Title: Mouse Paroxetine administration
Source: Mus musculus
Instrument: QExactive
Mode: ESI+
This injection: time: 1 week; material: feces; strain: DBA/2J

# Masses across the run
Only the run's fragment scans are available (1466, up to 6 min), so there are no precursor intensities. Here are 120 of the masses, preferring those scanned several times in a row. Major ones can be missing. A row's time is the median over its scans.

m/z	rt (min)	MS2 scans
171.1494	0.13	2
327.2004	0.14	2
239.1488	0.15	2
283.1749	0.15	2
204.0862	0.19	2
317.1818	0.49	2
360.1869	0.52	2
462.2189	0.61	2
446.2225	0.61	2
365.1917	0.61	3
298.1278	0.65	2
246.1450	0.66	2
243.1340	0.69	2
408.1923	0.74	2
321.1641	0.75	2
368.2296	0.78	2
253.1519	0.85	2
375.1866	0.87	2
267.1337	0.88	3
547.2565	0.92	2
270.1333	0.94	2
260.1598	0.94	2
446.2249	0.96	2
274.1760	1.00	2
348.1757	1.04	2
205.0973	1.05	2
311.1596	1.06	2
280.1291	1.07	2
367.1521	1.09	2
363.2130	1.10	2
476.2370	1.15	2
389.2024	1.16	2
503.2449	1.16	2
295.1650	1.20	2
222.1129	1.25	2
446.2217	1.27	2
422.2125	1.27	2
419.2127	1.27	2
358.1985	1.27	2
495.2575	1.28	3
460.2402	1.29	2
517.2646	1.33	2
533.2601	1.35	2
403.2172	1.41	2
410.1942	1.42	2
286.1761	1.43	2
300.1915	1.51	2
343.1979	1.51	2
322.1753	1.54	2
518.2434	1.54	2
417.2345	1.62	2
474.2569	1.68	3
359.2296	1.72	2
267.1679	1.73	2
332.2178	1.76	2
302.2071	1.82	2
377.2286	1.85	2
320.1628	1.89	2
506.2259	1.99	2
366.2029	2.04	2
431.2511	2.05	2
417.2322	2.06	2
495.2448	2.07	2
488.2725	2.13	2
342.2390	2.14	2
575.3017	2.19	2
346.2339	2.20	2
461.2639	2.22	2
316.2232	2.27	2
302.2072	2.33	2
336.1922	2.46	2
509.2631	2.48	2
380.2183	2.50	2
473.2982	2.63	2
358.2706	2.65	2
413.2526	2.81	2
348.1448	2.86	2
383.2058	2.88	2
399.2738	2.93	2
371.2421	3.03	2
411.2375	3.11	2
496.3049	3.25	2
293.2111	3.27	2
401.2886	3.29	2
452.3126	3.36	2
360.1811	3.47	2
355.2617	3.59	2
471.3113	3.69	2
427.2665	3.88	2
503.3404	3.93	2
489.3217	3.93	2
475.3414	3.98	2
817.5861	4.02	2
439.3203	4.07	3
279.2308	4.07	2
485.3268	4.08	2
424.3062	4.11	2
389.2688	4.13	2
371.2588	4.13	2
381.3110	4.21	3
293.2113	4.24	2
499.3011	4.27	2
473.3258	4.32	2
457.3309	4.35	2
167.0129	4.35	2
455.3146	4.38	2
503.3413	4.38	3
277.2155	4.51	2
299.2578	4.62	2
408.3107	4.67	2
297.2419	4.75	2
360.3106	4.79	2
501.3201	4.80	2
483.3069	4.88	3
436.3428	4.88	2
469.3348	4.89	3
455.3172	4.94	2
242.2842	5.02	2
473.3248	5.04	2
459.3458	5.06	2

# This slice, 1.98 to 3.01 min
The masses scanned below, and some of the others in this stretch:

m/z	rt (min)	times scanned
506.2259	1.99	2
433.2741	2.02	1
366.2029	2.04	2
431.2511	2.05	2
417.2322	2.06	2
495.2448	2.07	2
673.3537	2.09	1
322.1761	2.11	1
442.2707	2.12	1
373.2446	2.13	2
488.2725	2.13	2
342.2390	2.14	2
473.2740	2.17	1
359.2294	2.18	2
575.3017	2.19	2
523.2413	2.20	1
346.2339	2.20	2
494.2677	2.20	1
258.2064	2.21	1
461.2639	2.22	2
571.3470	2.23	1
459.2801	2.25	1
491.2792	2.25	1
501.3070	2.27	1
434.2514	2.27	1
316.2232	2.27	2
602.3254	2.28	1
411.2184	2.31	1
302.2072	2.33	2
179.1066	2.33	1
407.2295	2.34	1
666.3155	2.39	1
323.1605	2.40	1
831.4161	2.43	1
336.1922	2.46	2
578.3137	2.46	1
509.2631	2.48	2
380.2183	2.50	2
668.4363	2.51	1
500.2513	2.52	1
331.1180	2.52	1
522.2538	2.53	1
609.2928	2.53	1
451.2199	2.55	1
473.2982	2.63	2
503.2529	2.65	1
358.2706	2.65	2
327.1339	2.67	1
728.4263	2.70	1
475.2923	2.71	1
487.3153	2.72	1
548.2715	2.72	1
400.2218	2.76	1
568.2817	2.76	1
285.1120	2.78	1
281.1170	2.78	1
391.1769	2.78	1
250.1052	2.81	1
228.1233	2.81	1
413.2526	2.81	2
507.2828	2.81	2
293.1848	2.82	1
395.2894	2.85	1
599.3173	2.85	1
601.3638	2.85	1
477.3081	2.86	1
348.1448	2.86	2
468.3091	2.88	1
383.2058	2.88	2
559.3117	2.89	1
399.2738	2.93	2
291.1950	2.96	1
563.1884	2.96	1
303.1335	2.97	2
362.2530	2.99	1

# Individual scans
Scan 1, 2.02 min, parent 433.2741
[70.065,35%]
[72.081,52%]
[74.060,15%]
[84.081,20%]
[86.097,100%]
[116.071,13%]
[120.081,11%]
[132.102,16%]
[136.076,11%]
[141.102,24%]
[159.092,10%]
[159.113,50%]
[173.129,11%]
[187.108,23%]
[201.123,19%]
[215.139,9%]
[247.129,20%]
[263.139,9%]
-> Small ions: 159.092 C10H11N2+, 116.071 C5H10NO2+, 86.097 C5H12N+, 84.081 C5H10N+, 74.060 C3H8NO+, 72.081 C4H10N+, 70.065 C4H8N+.

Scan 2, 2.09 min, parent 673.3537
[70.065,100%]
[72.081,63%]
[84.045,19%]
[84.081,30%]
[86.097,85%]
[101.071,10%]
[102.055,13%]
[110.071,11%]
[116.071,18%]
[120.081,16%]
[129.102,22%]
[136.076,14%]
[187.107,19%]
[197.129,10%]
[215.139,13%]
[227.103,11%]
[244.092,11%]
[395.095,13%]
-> Small ions: 116.071 C5H10NO2+, 110.071 C5H8N3+, 102.055 C4H8NO2+, 101.071 C4H9N2O+, 86.097 C5H12N+, 84.081 C5H10N+, 84.045 C4H6NO+, 72.081 C4H10N+, 70.065 C4H8N+.

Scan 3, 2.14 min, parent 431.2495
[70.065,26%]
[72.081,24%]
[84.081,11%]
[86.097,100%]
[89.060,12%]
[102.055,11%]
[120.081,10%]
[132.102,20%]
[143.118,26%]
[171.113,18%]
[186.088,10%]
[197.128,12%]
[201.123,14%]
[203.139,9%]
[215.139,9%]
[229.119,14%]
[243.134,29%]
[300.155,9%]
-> C19H35N4O7+; most likely C19H34N4O7 as [M+H]+. No structure assigned. Likely class: Polypeptides.
Peak formulas, by exact mass:
- 70.065 C4H8N+
- 72.081 C4H10N+
- 84.081 C5H10N+
- 86.097 C5H12N+
- 89.060 C4H9O2+
- 102.055 C4H8NO2+
- 132.102 C6H14NO2+
- 143.118 C7H15N2O+
- 171.113 C8H15N2O2+
- 186.088 C7H12N3O3+
- 197.128 C10H17N2O2+
- 201.123 C9H17N2O3+
- 203.139 C9H19N2O3+
- 215.139 C10H19N2O3+
- 229.119 C10H17N2O4+
- 243.134 C11H19N2O4+
- 300.155 C13H22N3O5+

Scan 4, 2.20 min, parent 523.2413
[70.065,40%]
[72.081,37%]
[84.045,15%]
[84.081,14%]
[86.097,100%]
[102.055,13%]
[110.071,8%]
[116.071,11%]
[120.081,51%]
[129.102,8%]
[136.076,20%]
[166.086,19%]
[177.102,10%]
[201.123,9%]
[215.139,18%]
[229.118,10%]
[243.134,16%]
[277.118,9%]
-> C24H35N4O9+; most likely C24H34N4O9 as [M+H]+. No structure assigned.
Peak formulas, by exact mass:
- 70.065 C4H8N+
- 72.081 C4H10N+
- 84.045 C4H6NO+
- 84.081 C5H10N+
- 86.097 C5H12N+
- 102.055 C4H8NO2+
- 110.071 C5H8N3+
- 116.071 C5H10NO2+
- 129.102 C6H13N2O+
- 136.076 C8H10NO+
- 166.086 C9H12NO2+
- 177.102 C10H13N2O+
- 201.123 C9H17N2O3+
- 215.139 C10H19N2O3+
- 229.118 C10H17N2O4+
- 243.134 C11H19N2O4+
- 277.118 C14H17N2O4+

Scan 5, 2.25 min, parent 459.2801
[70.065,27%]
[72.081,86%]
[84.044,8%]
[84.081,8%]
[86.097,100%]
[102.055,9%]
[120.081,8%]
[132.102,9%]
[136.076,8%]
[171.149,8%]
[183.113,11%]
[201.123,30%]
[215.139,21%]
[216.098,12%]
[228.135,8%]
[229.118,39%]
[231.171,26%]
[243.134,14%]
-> C21H39N4O7+; most likely C21H38N4O7 as [M+H]+. No structure assigned. Likely class: Polypeptides.
Chance of each structure for C21H38N4O7 [M+H]+:
- CC(C)CC(NC(=O)C(NC(=O)C(N)CCC(=O)O)C(C)C)C(=O)NC(C(=O)O)C(C)C (in silico): 0.16
- something else: 0.84
Peak formulas, by exact mass:
- 70.065 C4H8N+
- 72.081 C4H10N+
- 84.044 C4H6NO+
- 84.081 C5H10N+
- 86.097 C5H12N+
- 102.055 C4H8NO2+
- 132.102 C6H14NO2+
- 136.076 C8H10NO+
- 171.149 C9H19N2O+
- 183.113 C9H15N2O2+
- 201.123 C9H17N2O3+
- 215.139 C10H19N2O3+
- 216.098 C8H14N3O4+
- 228.135 C10H18N3O3+
- 229.118 C10H17N2O4+
- 231.171 C11H23N2O3+
- 243.134 C11H19N2O4+

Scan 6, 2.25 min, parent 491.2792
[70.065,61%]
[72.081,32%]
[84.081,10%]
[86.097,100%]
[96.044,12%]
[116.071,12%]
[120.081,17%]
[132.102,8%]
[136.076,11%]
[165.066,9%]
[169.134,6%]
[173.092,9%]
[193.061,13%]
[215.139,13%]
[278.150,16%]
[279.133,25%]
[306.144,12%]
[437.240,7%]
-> Small ions: 173.092 C7H13N2O3+, 116.071 C5H10NO2+, 86.097 C5H12N+, 84.081 C5H10N+, 72.081 C4H10N+, 70.065 C4H8N+.

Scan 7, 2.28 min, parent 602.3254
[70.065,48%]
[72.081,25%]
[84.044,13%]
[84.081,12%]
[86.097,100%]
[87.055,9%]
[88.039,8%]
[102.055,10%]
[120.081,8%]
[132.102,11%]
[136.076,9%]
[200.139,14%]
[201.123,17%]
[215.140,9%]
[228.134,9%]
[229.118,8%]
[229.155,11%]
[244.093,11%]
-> Small ions: 102.055 C4H8NO2+, 88.039 C3H6NO2+, 87.055 C3H7N2O+, 86.097 C5H12N+, 84.081 C5H10N+, 84.044 C4H6NO+, 72.081 C4H10N+, 70.065 C4H8N+.

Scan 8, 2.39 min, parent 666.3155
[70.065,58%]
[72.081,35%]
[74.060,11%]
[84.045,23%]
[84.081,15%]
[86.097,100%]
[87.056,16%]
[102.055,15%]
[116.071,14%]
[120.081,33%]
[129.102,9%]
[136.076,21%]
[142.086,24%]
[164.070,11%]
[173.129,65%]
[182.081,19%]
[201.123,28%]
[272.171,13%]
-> Small ions: 116.071 C5H10NO2+, 102.055 C4H8NO2+, 87.056 C3H7N2O+, 86.097 C5H12N+, 84.081 C5H10N+, 84.045 C4H6NO+, 74.060 C3H8NO+, 72.081 C4H10N+, 70.065 C4H8N+.

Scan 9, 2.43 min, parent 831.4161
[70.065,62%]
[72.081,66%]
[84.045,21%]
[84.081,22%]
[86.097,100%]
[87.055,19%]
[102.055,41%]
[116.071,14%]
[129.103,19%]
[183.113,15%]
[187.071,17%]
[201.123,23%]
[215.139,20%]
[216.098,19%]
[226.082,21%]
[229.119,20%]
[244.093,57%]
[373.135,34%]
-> Small ions: 129.103 C6H13N2O+, 116.071 C5H10NO2+, 102.055 C4H8NO2+, 87.055 C3H7N2O+, 86.097 C5H12N+, 84.081 C5H10N+, 84.045 C4H6NO+, 72.081 C4H10N+, 70.065 C4H8N+.

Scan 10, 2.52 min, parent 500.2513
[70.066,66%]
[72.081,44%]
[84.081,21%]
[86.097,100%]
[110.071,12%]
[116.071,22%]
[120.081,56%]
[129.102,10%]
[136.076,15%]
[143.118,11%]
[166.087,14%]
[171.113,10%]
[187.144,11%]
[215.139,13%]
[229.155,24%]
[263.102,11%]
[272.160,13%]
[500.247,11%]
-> Tentative composition C23H35N5NaO6+. This ion alone may not settle the call.
Peak formulas, by exact mass:
- 70.066 C4H8N+
- 72.081 C4H10N+
- 84.081 C5H10N+
- 86.097 C5H12N+
- 110.071 C5H8N3+
- 116.071 C5H10NO2+
- 129.102 C6H13N2O+
- 136.076 C8H10NO+
- 143.118 C7H15N2O+
- 166.087 C9H12NO2+
- 171.113 C8H15N2O2+
- 187.144 C9H19N2O2+
- 215.139 C10H19N2O3+
- 229.155 C11H21N2O3+
- 263.102 C13H15N2O4+
- 272.160 C12H22N3O4+
- 500.247 precursor

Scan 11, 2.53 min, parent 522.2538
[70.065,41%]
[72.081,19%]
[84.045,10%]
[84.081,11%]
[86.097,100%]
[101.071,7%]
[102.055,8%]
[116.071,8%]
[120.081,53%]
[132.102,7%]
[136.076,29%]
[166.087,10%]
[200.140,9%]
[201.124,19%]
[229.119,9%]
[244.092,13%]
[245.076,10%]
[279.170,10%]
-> Tentative composition C24H36N5O8+. This ion alone may not settle the call.
Peak formulas, by exact mass:
- 70.065 C4H8N+
- 72.081 C4H10N+
- 84.045 C4H6NO+
- 84.081 C5H10N+
- 86.097 C5H12N+
- 101.071 C4H9N2O+
- 102.055 C4H8NO2+
- 116.071 C5H10NO2+
- 132.102 C6H14NO2+
- 136.076 C8H10NO+
- 166.087 C9H12NO2+
- 200.140 C9H18N3O2+
- 201.124 C9H17N2O3+
- 229.119 C10H17N2O4+
- 244.092 C9H14N3O5+
- 245.076 C9H13N2O6+
- 279.170 C15H23N2O3+

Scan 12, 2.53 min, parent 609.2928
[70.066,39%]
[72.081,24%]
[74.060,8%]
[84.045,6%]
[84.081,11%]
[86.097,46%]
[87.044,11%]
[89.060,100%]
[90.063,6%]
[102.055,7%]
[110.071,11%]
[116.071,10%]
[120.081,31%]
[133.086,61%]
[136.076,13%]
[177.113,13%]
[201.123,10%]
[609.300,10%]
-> Small ions: 136.076 C8H10NO+, 116.071 C5H10NO2+, 102.055 C4H8NO2+, 89.060 C4H9O2+, 87.044 C4H7O2+, 86.097 C5H12N+, 84.081 C5H10N+, 84.045 C4H6NO+, 74.060 C3H8NO+, 72.081 C4H10N+, 70.066 C4H8N+.

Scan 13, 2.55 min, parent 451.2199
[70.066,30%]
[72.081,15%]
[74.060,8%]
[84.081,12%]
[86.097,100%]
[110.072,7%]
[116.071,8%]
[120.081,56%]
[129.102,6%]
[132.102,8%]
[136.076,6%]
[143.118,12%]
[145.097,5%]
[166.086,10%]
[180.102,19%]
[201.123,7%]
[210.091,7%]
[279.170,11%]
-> Tentative composition C21H31N4O7+.
Peak formulas, by exact mass:
- 70.066 C4H8N+
- 72.081 C4H10N+
- 74.060 C3H8NO+
- 84.081 C5H10N+
- 86.097 C5H12N+
- 110.072 C5H8N3+
- 116.071 C5H10NO2+
- 129.102 C6H13N2O+
- 132.102 C6H14NO2+
- 136.076 C8H10NO+
- 143.118 C7H15N2O+
- 145.097 C6H13N2O2+
- 166.086 C9H12NO2+
- 180.102 C10H14NO2+
- 201.123 C9H17N2O3+
- 210.091 C14H12NO+
- 279.170 C15H23N2O3+

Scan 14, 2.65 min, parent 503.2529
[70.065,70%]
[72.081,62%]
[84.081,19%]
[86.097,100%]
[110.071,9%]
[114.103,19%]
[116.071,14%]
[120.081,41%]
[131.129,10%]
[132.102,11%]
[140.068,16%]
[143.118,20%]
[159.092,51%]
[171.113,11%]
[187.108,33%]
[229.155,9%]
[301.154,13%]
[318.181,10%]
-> Small ions: 159.092 C10H11N2+, 143.118 C7H15N2O+, 131.129 C5H15N4+, 116.071 C5H10NO2+, 110.071 C5H8N3+, 86.097 C5H12N+, 84.081 C5H10N+, 72.081 C4H10N+, 70.065 C4H8N+.

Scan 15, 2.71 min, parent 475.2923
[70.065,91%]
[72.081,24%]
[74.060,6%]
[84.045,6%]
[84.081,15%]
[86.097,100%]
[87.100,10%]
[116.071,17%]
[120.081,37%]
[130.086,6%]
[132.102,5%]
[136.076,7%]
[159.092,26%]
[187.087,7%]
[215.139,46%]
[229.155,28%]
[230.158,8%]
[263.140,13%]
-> Small ions: 159.092 C10H11N2+, 136.076 C8H10NO+, 116.071 C5H10NO2+, 86.097 C5H12N+, 84.081 C5H10N+, 84.045 C4H6NO+, 74.060 C3H8NO+, 72.081 C4H10N+, 70.065 C4H8N+. Tentative formulas, best first: C25H39N4O5+, score 0.09.

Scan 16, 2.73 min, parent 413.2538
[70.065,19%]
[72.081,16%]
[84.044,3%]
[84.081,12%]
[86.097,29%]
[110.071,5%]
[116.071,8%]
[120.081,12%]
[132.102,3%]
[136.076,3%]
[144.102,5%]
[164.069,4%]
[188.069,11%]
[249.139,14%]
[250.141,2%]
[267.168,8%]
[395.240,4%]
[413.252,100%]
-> Small ions: 144.102 C7H14NO2+, 136.076 C8H10NO+, 132.102 C6H14NO2+, 116.071 C5H10NO2+, 110.071 C5H8N3+, 86.097 C5H12N+, 84.081 C5H10N+, 84.044 C4H6NO+, 72.081 C4H10N+, 70.065 C4H8N+. Tentative formulas, best first: C23H33N4O3+, score 0.12.

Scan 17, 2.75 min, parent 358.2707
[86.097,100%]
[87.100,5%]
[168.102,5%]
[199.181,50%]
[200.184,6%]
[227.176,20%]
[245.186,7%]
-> C18H36N3O4+; most likely C18H35N3O4 as [M+H]+. No structure assigned.
Chance of each structure for C18H35N3O4 [M+H]+:
- Leu-leu-leu, CC(C)CC(N)C(=O)NC(CC(C)C)C(=O)NC(CC(C)C)C(=O)O: 0.15
- Ile-Ile-Ile, CCC(C)C(N)C(=O)NC(C(=O)NC(C(=O)O)C(C)CC)C(C)CC: 0.04
- something else: 0.81
Peak formulas, by exact mass:
- 86.097 C5H12N+
- 168.102 C9H14NO2+
- 199.181 C11H23N2O+
- 227.176 C12H23N2O2+
- 245.186 C12H25N2O3+

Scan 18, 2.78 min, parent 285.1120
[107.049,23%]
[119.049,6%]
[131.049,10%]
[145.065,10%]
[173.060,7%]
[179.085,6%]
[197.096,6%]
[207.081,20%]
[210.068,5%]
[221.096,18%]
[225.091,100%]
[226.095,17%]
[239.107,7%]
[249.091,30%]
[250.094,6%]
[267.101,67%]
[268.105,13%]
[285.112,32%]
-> Ion formula C17H17O4+; adduct and structure open.
Peak formulas, by exact mass:
- 107.049 C7H7O+
- 119.049 C8H7O+
- 131.049 C9H7O+
- 145.065 C10H9O+
- 173.060 C11H9O2+
- 179.085 C14H11+
- 197.096 C14H13O+ loss of C3H4O3
- 207.081 C15H11O+ loss of C2H6O3
- 221.096 C16H13O+ loss of CH2O2 + H2O
- 225.091 C15H13O2+ loss of C2H4O2
- 239.107 C16H15O2+ loss of CH2O2
- 249.091 C17H13O2+ loss of 2 H2O
- 267.101 C17H15O3+ loss of H2O
- 285.112 precursor

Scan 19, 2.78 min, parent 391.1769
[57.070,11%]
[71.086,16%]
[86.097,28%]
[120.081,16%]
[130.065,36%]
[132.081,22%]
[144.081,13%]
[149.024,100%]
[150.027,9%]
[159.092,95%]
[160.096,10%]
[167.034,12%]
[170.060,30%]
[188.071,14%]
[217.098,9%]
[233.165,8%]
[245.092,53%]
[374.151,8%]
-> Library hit: H-trp-trp-oh; C22H22N4O3; [M+H]+; NC(Cc1c[nH]c2ccccc12)C(=O)NC(Cc1c[nH]c2ccccc12)C(=O)O. Compound class: Carboxylic acids and derivatives.
Peak formulas, by exact mass:
- 57.070 C4H9+
- 71.086 C5H11+
- 86.097 C5H12N+
- 130.065 C9H8N+ indolylmethyl (quinolinium)
- 132.081 C9H10N+
- 144.081 C10H10N+
- 149.024 C8H5O3+
- 159.092 C10H11N2+ tryptophan immonium
- 170.060 C11H8NO+
- 188.071 C11H10NO2+
- 217.098 C12H13N2O2+
- 245.092 C13H13N2O3+
- 374.151 C22H20N3O3+ loss of NH3

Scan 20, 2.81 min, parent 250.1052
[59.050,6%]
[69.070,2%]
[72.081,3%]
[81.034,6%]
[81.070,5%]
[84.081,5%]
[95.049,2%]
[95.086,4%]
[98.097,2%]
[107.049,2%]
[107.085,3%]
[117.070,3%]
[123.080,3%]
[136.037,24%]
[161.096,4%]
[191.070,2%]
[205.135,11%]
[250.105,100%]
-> C11H17NNaO4+; most likely C11H17NO4 as [M+Na]+. No structure assigned.
Peak formulas, by exact mass:
- 59.050 C3H7O+
- 69.070 C5H9+
- 72.081 C4H10N+
- 81.034 C5H5O+
- 81.070 C6H9+
- 84.081 C5H10N+
- 95.049 C6H7O+
- 95.086 C7H11+
- 98.097 C6H12N+
- 107.049 C7H7O+
- 107.085 C8H11+
- 117.070 C9H9+
- 123.080 C8H11O+
- 136.037 C5H7NNaO2+
- 161.096 C11H13O+
- 191.070 C11H11O3+
- 250.105 precursor

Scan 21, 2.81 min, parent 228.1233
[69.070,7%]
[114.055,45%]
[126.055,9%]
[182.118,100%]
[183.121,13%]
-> Elutes with scan 20, and together they fit one molecule, C11H17NO4, as [M+Na]+ there and [M+H]+ here. So this ion is probably C11H18NO4+.
Chance of each structure for C11H17NO4 [M+H]+:
- 2-(2,6-dioxopiperidin-1-yl)-4-methylpentanoic acid, CC(C)CC(C(=O)O)N1C(=O)CCCC1=O: 0.15
- 2-(2,6-dioxopiperidin-1-yl)-3-methylpentanoic acid, CCC(C)C(C(=O)O)N1C(=O)CCCC1=O: 0.14
- 2-(2,6-dioxopiperidin-1-yl)hexanoic acid, CCCCC(C(=O)O)N1C(=O)CCCC1=O: 0.08
- something else: 0.63
Peak formulas, by exact mass:
- 69.070 C5H9+
- 114.055 C5H8NO2+
- 126.055 C6H8NO2+
- 182.118 C10H16NO2+ loss of CH2O2

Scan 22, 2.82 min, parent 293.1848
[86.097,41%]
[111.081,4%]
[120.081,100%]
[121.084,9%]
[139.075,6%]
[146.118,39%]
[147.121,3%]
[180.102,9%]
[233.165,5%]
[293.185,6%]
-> C16H25N2O3+; most likely C16H24N2O3 as [M+H]+. No structure assigned. Likely class: Carboxylic acids and derivatives.
Chance of each structure for C16H24N2O3 [M+H]+:
- COC(=O)C(CC(C)C)NC(=O)C(N)Cc1ccccc1: 0.20
- something else: 0.80
Peak formulas, by exact mass:
- 86.097 C5H12N+
- 139.075 C8H11O2+
- 146.118 C7H16NO2+
- 180.102 C10H14NO2+
- 233.165 C14H21N2O+ loss of C2H4O2
- 293.185 precursor

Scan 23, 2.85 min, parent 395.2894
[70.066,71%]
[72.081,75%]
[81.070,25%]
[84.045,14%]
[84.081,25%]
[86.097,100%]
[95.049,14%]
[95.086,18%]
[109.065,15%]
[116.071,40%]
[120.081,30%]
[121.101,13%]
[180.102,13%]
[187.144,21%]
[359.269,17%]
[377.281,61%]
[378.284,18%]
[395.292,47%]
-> C22H39N2O4+; most likely C22H38N2O4 as [M+H]+. No structure assigned.
Peak formulas, by exact mass:
- 70.066 C4H8N+
- 72.081 C4H10N+
- 81.070 C6H9+
- 84.045 C4H6NO+
- 84.081 C5H10N+
- 86.097 C5H12N+
- 95.049 C6H7O+
- 95.086 C7H11+
- 109.065 C7H9O+
- 116.071 C5H10NO2+
- 121.101 C9H13+
- 180.102 C10H14NO2+
- 187.144 C9H19N2O2+
- 359.269 C22H35N2O2+ loss of 2 H2O
- 377.281 C22H37N2O3+ loss of H2O
- 395.292 precursor

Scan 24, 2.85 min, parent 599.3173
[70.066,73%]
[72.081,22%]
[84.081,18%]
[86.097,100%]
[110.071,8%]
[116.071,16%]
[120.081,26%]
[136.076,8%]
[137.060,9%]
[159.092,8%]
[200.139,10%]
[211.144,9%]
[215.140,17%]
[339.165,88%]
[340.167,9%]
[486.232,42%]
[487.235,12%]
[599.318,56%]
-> C28H44N6NaO7+; most likely C28H44N6O7 as [M+Na]+. No structure assigned. Likely class: Polypeptides.
Peak formulas, by exact mass:
- 70.066 C4H8N+
- 72.081 C4H10N+
- 84.081 C5H10N+
- 86.097 C5H12N+
- 110.071 C5H8N3+
- 116.071 C5H10NO2+
- 136.076 C8H10NO+
- 137.060 C8H9O2+
- 159.092 C10H11N2+
- 200.139 C9H18N3O2+
- 211.144 C11H19N2O2+
- 215.140 C10H19N2O3+
- 339.165 C13H24N4NaO5+
- 486.232 C22H33N5NaO6+
- 599.318 precursor

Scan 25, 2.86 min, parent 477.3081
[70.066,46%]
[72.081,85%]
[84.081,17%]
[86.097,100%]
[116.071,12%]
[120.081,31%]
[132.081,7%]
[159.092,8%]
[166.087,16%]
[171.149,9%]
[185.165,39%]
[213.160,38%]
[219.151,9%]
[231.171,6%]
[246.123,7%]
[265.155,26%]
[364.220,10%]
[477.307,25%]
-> C25H41N4O5+; most likely C25H40N4O5 as [M+H]+. No structure assigned. Likely class: Polypeptides.
Chance of each structure for C25H40N4O5 [M+H]+:
- CCC(C)C(N)C(=O)NC(C(=O)NC(C(=O)NC(Cc1ccccc1)C(=O)O)C(C)C)C(C)C (in silico): 0.19
- CC(C)CC(N)C(=O)NC(C(=O)NC(C(=O)NC(Cc1ccccc1)C(=O)O)C(C)C)C(C)C (in silico): 0.03
- something else: 0.78
Peak formulas, by exact mass:
- 70.066 C4H8N+
- 72.081 C4H10N+
- 84.081 C5H10N+
- 86.097 C5H12N+
- 116.071 C5H10NO2+
- 132.081 C9H10N+
- 159.092 C10H11N2+
- 166.087 C9H12NO2+
- 171.149 C9H19N2O+
- 185.165 C10H21N2O+
- 213.160 C11H21N2O2+
- 231.171 C11H23N2O3+
- 246.123 C13H16N3O2+
- 265.155 C14H21N2O3+
- 477.307 precursor

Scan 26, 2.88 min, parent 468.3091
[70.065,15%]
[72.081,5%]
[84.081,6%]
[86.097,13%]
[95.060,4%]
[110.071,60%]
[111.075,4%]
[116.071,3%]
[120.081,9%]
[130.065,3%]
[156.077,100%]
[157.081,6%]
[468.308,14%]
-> Tentative composition C24H42N3O6+. This scan alone may not settle the call.
Peak formulas, by exact mass:
- 70.065 C4H8N+
- 72.081 C4H10N+
- 84.081 C5H10N+
- 86.097 C5H12N+
- 110.071 C5H8N3+
- 156.077 C6H10N3O2+
- 468.308 precursor

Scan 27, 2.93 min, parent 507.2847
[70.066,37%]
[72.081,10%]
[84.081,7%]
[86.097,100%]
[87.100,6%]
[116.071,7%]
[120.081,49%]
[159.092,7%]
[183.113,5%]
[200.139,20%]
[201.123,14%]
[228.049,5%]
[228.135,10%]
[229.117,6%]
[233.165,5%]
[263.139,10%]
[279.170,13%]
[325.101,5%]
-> C25H39N4O7+; most likely C25H38N4O7 as [M+H]+. No structure assigned.
Peak formulas, by exact mass:
- 70.066 C4H8N+
- 72.081 C4H10N+
- 84.081 C5H10N+
- 86.097 C5H12N+
- 116.071 C5H10NO2+
- 159.092 C10H11N2+
- 183.113 C9H15N2O2+
- 200.139 C9H18N3O2+
- 201.123 C9H17N2O3+
- 228.135 C10H18N3O3+
- 233.165 C14H21N2O+
- 263.139 C14H19N2O3+
- 279.170 C15H23N2O3+

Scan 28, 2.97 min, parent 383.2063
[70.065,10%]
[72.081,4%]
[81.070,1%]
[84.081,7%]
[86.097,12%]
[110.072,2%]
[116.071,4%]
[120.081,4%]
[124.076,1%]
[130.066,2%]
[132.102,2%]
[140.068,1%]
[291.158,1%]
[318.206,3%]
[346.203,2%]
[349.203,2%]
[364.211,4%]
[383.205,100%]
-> Small ions: 132.102 C6H14NO2+, 130.066 C9H8N+, 116.071 C5H10NO2+, 86.097 C5H12N+, 84.081 C5H10N+, 81.070 C6H9+, 72.081 C4H10N+, 70.065 C4H8N+.

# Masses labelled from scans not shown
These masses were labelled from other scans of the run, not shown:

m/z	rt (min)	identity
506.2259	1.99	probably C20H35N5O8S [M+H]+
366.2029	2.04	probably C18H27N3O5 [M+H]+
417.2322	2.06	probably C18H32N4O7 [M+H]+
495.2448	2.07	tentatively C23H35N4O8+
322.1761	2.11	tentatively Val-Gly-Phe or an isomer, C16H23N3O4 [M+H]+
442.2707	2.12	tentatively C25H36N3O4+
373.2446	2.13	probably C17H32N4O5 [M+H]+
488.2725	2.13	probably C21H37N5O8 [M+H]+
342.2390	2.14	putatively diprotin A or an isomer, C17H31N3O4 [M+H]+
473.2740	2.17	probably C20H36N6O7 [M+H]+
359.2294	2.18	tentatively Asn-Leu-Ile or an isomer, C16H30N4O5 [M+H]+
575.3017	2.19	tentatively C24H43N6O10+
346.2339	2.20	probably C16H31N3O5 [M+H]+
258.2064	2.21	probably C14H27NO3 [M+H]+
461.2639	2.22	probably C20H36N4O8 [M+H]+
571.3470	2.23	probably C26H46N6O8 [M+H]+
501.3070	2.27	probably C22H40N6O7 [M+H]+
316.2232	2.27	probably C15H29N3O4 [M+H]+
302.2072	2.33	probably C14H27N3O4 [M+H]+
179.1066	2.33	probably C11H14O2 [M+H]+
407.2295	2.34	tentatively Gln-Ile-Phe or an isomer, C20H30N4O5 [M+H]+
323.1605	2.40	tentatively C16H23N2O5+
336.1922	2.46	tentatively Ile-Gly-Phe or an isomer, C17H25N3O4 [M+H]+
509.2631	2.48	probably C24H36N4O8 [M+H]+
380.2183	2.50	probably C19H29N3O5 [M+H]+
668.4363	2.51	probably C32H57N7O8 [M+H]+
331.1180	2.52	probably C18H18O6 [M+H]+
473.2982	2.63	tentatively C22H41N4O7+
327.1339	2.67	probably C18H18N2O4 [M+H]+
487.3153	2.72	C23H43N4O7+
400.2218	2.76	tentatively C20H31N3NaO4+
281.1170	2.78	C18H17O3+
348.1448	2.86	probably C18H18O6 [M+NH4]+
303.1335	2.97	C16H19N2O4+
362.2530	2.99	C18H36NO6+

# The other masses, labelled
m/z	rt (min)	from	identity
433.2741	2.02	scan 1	unassigned
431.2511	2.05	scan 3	probably C19H34N4O7 [M+H]+
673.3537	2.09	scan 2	unassigned
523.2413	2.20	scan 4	probably C24H34N4O9 [M+H]+
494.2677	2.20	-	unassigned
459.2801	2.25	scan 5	probably C21H38N4O7 [M+H]+
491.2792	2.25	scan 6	unassigned
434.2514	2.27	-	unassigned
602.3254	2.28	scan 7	unassigned
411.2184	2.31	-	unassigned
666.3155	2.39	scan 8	unassigned
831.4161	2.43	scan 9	unassigned
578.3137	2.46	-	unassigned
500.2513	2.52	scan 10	tentatively C23H35N5NaO6+
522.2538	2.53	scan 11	tentatively C24H36N5O8+
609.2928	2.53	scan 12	unassigned
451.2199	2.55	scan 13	tentatively C21H31N4O7+
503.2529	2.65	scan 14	unassigned
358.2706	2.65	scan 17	probably C18H35N3O4 [M+H]+
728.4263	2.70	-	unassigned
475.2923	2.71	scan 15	unassigned
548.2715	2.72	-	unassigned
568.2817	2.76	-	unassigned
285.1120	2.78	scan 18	C17H17O4+
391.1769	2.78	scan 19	putatively H-trp-trp-oh, C22H22N4O3 [M+H]+
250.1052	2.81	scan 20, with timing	probably [M+Na]+ of the molecule that gives 228.1233 (C11H17NO4)
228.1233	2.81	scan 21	probably C11H17NO4 [M+H]+
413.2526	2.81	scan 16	unassigned
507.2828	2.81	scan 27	probably C25H38N4O7 [M+H]+
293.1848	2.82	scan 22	probably C16H24N2O3 [M+H]+
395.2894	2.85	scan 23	probably C22H38N2O4 [M+H]+
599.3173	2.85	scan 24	probably C28H44N6O7 [M+Na]+
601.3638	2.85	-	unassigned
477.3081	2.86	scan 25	probably C25H40N4O5 [M+H]+
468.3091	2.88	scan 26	tentatively C24H42N3O6+
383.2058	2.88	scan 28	unassigned
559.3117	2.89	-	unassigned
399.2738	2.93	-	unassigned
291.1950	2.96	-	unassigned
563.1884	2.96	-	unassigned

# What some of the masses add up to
- At 2.81 min, 2 masses probably come from one molecule, C11H17NO4: 228.1233 [M+H]+ and 250.1052 [M+Na]+.